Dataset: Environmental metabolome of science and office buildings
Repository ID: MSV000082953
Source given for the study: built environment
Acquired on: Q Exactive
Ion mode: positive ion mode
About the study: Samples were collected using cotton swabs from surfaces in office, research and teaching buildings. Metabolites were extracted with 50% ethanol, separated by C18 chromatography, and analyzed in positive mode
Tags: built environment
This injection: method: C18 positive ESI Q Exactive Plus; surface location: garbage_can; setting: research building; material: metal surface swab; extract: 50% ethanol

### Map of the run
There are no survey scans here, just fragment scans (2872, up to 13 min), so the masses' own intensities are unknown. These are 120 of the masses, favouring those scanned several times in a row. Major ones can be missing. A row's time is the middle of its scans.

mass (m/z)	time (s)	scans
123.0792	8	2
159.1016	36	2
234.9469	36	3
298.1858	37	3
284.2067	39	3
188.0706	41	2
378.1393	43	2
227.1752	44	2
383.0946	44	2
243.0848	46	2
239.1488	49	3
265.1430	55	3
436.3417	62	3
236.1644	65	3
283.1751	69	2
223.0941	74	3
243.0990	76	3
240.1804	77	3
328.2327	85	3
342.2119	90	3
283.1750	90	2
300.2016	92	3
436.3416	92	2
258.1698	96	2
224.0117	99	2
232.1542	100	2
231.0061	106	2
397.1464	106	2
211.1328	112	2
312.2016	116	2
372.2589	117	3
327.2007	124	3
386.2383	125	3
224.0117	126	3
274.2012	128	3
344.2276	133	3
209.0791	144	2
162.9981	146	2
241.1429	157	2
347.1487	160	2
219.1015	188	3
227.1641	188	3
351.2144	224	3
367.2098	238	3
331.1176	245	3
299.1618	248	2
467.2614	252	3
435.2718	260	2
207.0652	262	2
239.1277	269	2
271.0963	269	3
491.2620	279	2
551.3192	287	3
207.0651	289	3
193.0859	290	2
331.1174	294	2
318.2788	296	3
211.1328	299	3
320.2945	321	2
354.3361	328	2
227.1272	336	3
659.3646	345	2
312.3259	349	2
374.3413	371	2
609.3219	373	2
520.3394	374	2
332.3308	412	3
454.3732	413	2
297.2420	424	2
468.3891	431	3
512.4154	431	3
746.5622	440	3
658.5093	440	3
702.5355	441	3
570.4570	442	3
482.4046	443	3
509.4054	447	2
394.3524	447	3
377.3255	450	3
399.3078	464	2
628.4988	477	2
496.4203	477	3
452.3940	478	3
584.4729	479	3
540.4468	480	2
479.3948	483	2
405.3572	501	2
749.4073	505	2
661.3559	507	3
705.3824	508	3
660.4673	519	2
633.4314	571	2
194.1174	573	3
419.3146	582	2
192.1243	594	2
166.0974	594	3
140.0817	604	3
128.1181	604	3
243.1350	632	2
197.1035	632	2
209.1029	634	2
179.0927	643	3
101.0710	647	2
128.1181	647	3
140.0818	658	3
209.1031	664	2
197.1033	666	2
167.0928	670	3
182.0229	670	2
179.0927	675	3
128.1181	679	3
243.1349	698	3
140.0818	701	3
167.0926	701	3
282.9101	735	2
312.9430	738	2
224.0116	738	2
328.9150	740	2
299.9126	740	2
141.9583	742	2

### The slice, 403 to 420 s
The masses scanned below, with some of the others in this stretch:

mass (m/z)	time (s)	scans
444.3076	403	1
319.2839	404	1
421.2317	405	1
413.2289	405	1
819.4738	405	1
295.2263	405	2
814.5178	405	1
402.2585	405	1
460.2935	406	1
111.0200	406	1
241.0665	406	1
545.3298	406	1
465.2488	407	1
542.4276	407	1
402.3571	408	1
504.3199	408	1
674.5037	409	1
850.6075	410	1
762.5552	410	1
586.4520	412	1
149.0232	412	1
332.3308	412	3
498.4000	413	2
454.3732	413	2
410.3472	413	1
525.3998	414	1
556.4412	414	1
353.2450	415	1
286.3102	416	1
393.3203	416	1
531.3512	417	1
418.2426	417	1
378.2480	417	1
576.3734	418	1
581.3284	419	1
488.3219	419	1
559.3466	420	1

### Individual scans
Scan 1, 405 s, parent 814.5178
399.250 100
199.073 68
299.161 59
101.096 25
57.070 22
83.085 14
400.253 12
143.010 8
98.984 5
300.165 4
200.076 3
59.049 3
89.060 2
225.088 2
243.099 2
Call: [2M+NH4]+ of C18H39O7P; best candidate, uncertain: Tri(butoxyethyl)phosphate, CCCCOCCOP(=O)(OCCOCCCC)OCCOCCCC. This ion alone may not settle the call. Estimated probability 0.56.

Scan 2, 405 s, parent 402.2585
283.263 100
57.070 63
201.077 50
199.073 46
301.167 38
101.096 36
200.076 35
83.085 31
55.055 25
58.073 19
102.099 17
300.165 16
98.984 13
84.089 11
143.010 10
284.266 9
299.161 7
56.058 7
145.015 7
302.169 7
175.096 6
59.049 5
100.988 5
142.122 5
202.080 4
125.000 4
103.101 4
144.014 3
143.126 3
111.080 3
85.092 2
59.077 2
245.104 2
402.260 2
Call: Low-mass fragments fit 101.096 C6H13O+, 83.085 C6H11+, 59.049 C3H7O+, 57.070 C4H9+, 55.055 C4H7+.

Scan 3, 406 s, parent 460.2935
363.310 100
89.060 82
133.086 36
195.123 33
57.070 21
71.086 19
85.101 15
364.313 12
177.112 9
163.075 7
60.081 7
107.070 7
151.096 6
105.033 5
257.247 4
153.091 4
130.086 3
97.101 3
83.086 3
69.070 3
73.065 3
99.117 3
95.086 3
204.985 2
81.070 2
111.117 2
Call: Fragments: 363.310 C20H43O5+, 133.086 C6H13O3+, 89.060 C4H9O2+. Tentatively CCCCCCCCCCCCOCCOCCOCCOCCOS(=O)(=O)O or a related isomer (C20H42O8S, [M+NH4]+). Estimated probability 0.56. Likely class: Organic sulfuric acids and derivatives.

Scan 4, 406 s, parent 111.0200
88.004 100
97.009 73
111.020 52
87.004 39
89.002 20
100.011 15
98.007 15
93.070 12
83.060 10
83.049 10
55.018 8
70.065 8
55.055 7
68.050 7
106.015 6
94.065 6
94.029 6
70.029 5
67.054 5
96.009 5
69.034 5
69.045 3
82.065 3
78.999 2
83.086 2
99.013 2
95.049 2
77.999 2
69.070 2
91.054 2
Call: Low-mass fragments fit 55.018 C3H3O+.

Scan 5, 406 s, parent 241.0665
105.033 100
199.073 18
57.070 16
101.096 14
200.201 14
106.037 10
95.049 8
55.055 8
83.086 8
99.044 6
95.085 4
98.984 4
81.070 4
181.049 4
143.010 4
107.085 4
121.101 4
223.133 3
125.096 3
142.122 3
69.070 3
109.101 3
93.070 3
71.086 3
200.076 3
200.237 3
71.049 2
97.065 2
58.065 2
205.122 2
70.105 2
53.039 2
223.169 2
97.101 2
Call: Low-mass fragments fit 101.096 C6H13O+, 99.044 C5H7O2+, 95.049 C6H7O+, 83.086 C6H11+.

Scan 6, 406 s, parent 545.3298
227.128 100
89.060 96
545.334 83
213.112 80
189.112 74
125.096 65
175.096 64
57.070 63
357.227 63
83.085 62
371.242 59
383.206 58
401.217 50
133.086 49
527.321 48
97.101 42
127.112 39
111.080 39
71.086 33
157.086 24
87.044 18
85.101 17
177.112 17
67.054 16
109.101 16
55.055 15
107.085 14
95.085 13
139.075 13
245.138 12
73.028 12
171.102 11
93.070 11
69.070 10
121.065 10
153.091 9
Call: Assigned product ions: 227.128 C12H19O4+, 89.060 C4H9O2+. Best ion formula, uncertain: C28H49O10+.

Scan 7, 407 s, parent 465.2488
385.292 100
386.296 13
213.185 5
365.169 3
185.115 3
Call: Comes out with scan 3, and together they fit one molecule, C20H42O8S, as [M+NH4]+ there and [M+Na]+ here. Losses from the precursor: SO3 to 385.292. Fragment formulas: 385.292 C20H42NaO5+, 213.185 C13H25O2+. Tentatively CCCCCCCCCCCCOCCOCCOCCOCCOS(=O)(=O)O or a related isomer (C20H42O8S, [M+Na]+). Estimated probability 0.62.

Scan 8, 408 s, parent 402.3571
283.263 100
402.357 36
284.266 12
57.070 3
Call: Tentatively 2-hexadecanoyloxyethyl-bis(2-hydroxyethyl)-methylazanium, CCCCCCCCCCCCCCCC(=O)OCC[N+](C)(CCO)CCO or a related isomer (C23H48NO4, [M]+). Estimated probability 0.70.

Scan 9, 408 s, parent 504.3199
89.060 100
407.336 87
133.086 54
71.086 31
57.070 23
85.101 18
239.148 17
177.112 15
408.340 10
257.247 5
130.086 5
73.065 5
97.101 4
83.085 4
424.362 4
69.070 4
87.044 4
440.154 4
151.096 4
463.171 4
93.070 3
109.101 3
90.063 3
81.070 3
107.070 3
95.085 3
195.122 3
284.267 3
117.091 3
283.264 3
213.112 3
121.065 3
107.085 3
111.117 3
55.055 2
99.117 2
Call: Fragment formulas: 407.336 C22H47O6+, 89.060 C4H9O2+. [M+NH4]+ of C22H46O9S; probably C12-alkyl-5-ethoxy-sulfate, CCCCCCCCCCCCOCCOCCOCCOCCOCCOS(=O)(=O)O or a near isomer. Estimated probability 0.72. Likely class: Organic sulfuric acids and derivatives.

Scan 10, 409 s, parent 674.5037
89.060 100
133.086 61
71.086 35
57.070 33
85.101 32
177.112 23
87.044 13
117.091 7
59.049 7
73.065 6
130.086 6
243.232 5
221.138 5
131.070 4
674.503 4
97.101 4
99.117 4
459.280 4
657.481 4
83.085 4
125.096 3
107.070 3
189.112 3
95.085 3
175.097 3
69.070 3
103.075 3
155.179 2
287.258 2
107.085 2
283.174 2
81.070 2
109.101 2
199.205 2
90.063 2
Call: Fragment formulas: 133.086 C6H13O3+, 89.060 C4H9O2+. Tentatively CCCCCCCCCCCOCCOCCOCCOCCOCCOCCOCCOCCOCCOCCOCCO or a related isomer (C33H68O12, [M+NH4]+). Estimated probability 0.64. Likely class: Organooxygen compounds.

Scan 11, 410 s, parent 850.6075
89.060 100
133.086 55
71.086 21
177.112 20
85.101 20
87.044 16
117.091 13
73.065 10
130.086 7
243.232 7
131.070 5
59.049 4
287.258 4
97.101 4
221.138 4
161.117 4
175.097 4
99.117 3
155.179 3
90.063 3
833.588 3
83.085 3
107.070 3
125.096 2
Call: Fragments: 133.086 C6H13O3+, 89.060 C4H9O2+, 71.086 C5H11+. Tentatively CCCCCCCCCCCOCCOCCOCCOCCOCCOCCOCCOCCOCCOCCOCCOCCOCCOCCOCCO or a related isomer (C41H84O16, [M+NH4]+). Estimated probability 0.52. Likely class: Organooxygen compounds.
Candidates for C41H84O16 [M+NH4]+, with the chance of each: CCCCCCCCCCCOCCOCCOCCOCCOCCOCCOCCOCCOCCOCCOCCOCCOCCOCCOCCO: 40%; not listed: 60%

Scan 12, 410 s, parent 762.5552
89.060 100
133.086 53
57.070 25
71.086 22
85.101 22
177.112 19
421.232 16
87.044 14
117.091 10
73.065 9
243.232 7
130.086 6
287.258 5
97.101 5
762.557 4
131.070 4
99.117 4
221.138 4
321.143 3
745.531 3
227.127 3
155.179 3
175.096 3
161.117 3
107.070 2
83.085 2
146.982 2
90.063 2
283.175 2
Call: Assigned product ions: 133.086 C6H13O3+, 89.060 C4H9O2+. Likely formula C37H76O14 ([M+NH4]+, ion C37H80NO14+). Estimated probability 0.88. Likely class: Organooxygen compounds.
Candidates for C37H76O14 [M+NH4]+, with the chance of each: CCCCCCCCCCCOCCOCCOCCOCCOCCOCCOCCOCCOCCOCCOCCOCCOCCO: 46%; not listed: 54%

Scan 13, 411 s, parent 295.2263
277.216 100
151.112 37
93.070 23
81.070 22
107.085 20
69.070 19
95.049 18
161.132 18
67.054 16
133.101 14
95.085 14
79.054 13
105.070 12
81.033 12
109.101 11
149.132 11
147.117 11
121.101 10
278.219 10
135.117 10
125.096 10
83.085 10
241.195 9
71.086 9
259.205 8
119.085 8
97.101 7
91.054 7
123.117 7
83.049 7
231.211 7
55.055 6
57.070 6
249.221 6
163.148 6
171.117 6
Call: Losses from the precursor: H2O to 277.216. Assigned ions: 277.216 C18H29O2+, 151.112 C10H15O+, 93.070 C7H9+, 81.070 C6H9+. Likely formula C18H30O3 ([M+H]+, ion C18H31O3+). Estimated probability 0.99. Likely class: Fatty Acyls.

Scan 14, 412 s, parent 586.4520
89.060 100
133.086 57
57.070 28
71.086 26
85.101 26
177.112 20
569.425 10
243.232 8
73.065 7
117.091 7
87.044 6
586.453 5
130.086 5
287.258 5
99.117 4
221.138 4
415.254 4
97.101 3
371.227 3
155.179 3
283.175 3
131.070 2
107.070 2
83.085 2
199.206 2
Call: Assigned ions: 177.112 C8H17O4+, 133.086 C6H13O3+, 89.060 C4H9O2+, 85.101 C6H13+, 71.086 C5H11+, 57.070 C4H9+. Tentatively CCCCCCCCCCCOCCOCCOCCOCCOCCOCCOCCOCCOCCO or a related isomer (C29H60O10, [M+NH4]+). Estimated probability 0.62. Likely class: Organooxygen compounds.

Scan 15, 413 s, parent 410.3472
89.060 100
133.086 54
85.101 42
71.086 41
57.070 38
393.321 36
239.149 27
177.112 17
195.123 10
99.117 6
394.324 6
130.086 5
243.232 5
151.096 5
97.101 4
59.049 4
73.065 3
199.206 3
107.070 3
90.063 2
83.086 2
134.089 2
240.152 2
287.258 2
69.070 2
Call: Losses from the precursor: NH3 to 393.321. Assigned product ions: 85.101 C6H13+, 71.086 C5H11+. Tentatively 2-[2-[2-[2-(2-undecoxyethoxy)ethoxy]ethoxy]ethoxy]ethanol, CCCCCCCCCCCOCCOCCOCCOCCOCCO or a related isomer (C21H44O6, [M+NH4]+). Estimated probability 0.56. Likely class: Organooxygen compounds.

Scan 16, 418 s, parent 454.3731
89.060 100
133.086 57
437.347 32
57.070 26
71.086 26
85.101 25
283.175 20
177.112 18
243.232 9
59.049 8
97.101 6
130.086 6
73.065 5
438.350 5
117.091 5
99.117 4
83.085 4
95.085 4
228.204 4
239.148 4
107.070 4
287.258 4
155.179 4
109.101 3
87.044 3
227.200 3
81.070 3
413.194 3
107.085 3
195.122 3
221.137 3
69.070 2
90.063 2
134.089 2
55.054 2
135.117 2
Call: Losses from the precursor: NH3 to 437.347. Peaks explained: 437.347 C23H49O7+, 133.086 C6H13O3+, 89.060 C4H9O2+, 85.101 C6H13+, 71.086 C5H11+, 57.070 C4H9+. Tentatively CCCCCCCCCCCOCCOCCOCCOCCOCCOCCO or a related isomer (C23H48O7, [M+NH4]+). Estimated probability 0.65. Likely class: Organooxygen compounds.

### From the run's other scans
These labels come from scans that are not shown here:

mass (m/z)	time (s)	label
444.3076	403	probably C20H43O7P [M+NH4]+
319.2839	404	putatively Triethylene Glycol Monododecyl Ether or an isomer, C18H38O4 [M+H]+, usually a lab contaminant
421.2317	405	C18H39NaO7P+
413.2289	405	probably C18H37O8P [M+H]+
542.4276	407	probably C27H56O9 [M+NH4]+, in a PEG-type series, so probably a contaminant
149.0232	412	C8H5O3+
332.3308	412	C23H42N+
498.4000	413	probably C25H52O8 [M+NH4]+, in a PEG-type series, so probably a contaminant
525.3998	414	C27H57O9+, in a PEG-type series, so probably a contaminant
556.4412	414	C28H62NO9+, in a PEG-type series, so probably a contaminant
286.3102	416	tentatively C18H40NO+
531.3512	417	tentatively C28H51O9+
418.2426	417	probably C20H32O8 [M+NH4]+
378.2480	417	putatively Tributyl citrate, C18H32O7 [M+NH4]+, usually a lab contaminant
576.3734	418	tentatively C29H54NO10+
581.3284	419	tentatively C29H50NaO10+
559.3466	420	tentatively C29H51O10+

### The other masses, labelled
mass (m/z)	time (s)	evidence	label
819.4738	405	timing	probably [2M+Na]+ of the molecule that gives 814.5178 (tentatively Tri(butoxyethyl)phosphate), usually a lab contaminant
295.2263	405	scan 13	probably C18H30O3 [M+H]+
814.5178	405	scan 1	tentatively Tri(butoxyethyl)phosphate, C18H39O7P [2M+NH4]+, usually a lab contaminant
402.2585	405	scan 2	unknown
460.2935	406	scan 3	tentatively CCCCCCCCCCCCOCCOCCOCCOCCOS(=O)(=O)O or an isomer, C20H42O8S [M+NH4]+, usually a lab contaminant
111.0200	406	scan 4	unknown
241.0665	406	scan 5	unknown
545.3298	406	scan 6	tentatively C28H49O10+
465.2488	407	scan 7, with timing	probably [M+Na]+ of the molecule that gives 460.2935 (tentatively CCCCCCCCCCCCOCCOCCOCCOCCOS(=O)(=O)O or an isomer), usually a lab contaminant
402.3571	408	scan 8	tentatively 2-hexadecanoyloxyethyl-bis(2-hydroxyethyl)-methylazanium or an isomer, C23H48NO4 [M]+, usually a lab contaminant
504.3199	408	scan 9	likely C12-alkyl-5-ethoxy-sulfate or an isomer, C22H46O9S [M+NH4]+, usually a lab contaminant
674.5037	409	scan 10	tentatively CCCCCCCCCCCOCCOCCOCCOCCOCCOCCOCCOCCOCCOCCOCCO or an isomer, C33H68O12 [M+NH4]+, usually a lab contaminant
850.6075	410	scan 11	tentatively CCCCCCCCCCCOCCOCCOCCOCCOCCOCCOCCOCCOCCOCCOCCOCCOCCOCCOCCO or an isomer, C41H84O16 [M+NH4]+, usually a lab contaminant
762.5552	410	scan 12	probably C37H76O14 [M+NH4]+, in a PEG-type series, so probably a contaminant
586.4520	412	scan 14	tentatively CCCCCCCCCCCOCCOCCOCCOCCOCCOCCOCCOCCOCCO or an isomer, C29H60O10 [M+NH4]+, usually a lab contaminant
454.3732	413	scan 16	tentatively CCCCCCCCCCCOCCOCCOCCOCCOCCOCCO or an isomer, C23H48O7 [M+NH4]+, usually a lab contaminant
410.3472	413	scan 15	tentatively 2-[2-[2-[2-(2-undecoxyethoxy)ethoxy]ethoxy]ethoxy]ethanol or an isomer, C21H44O6 [M+NH4]+, usually a lab contaminant
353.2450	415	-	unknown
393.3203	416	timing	probably [M+H]+ of the molecule that gives 410.3472 (C21H44O6), usually a lab contaminant
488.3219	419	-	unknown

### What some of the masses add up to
- At 405 s, 2 masses probably come from one molecule, tentatively Tri(butoxyethyl)phosphate (C18H39O7P), usually a lab contaminant: 814.5178 [2M+NH4]+ and 819.4738 [2M+Na]+.
- At 406 s, 2 masses probably come from one molecule, tentatively CCCCCCCCCCCCOCCOCCOCCOCCOS(=O)(=O)O or an isomer (C20H42O8S), usually a lab contaminant: 460.2935 [M+NH4]+ and 465.2488 [M+Na]+.
- At 413 s, 2 masses probably come from one molecule, tentatively 2-[2-[2-[2-(2-undecoxyethoxy)ethoxy]ethoxy]ethoxy]ethanol or an isomer (C21H44O6), usually a lab contaminant: 410.3472 [M+NH4]+ and 393.3203 [M+H]+.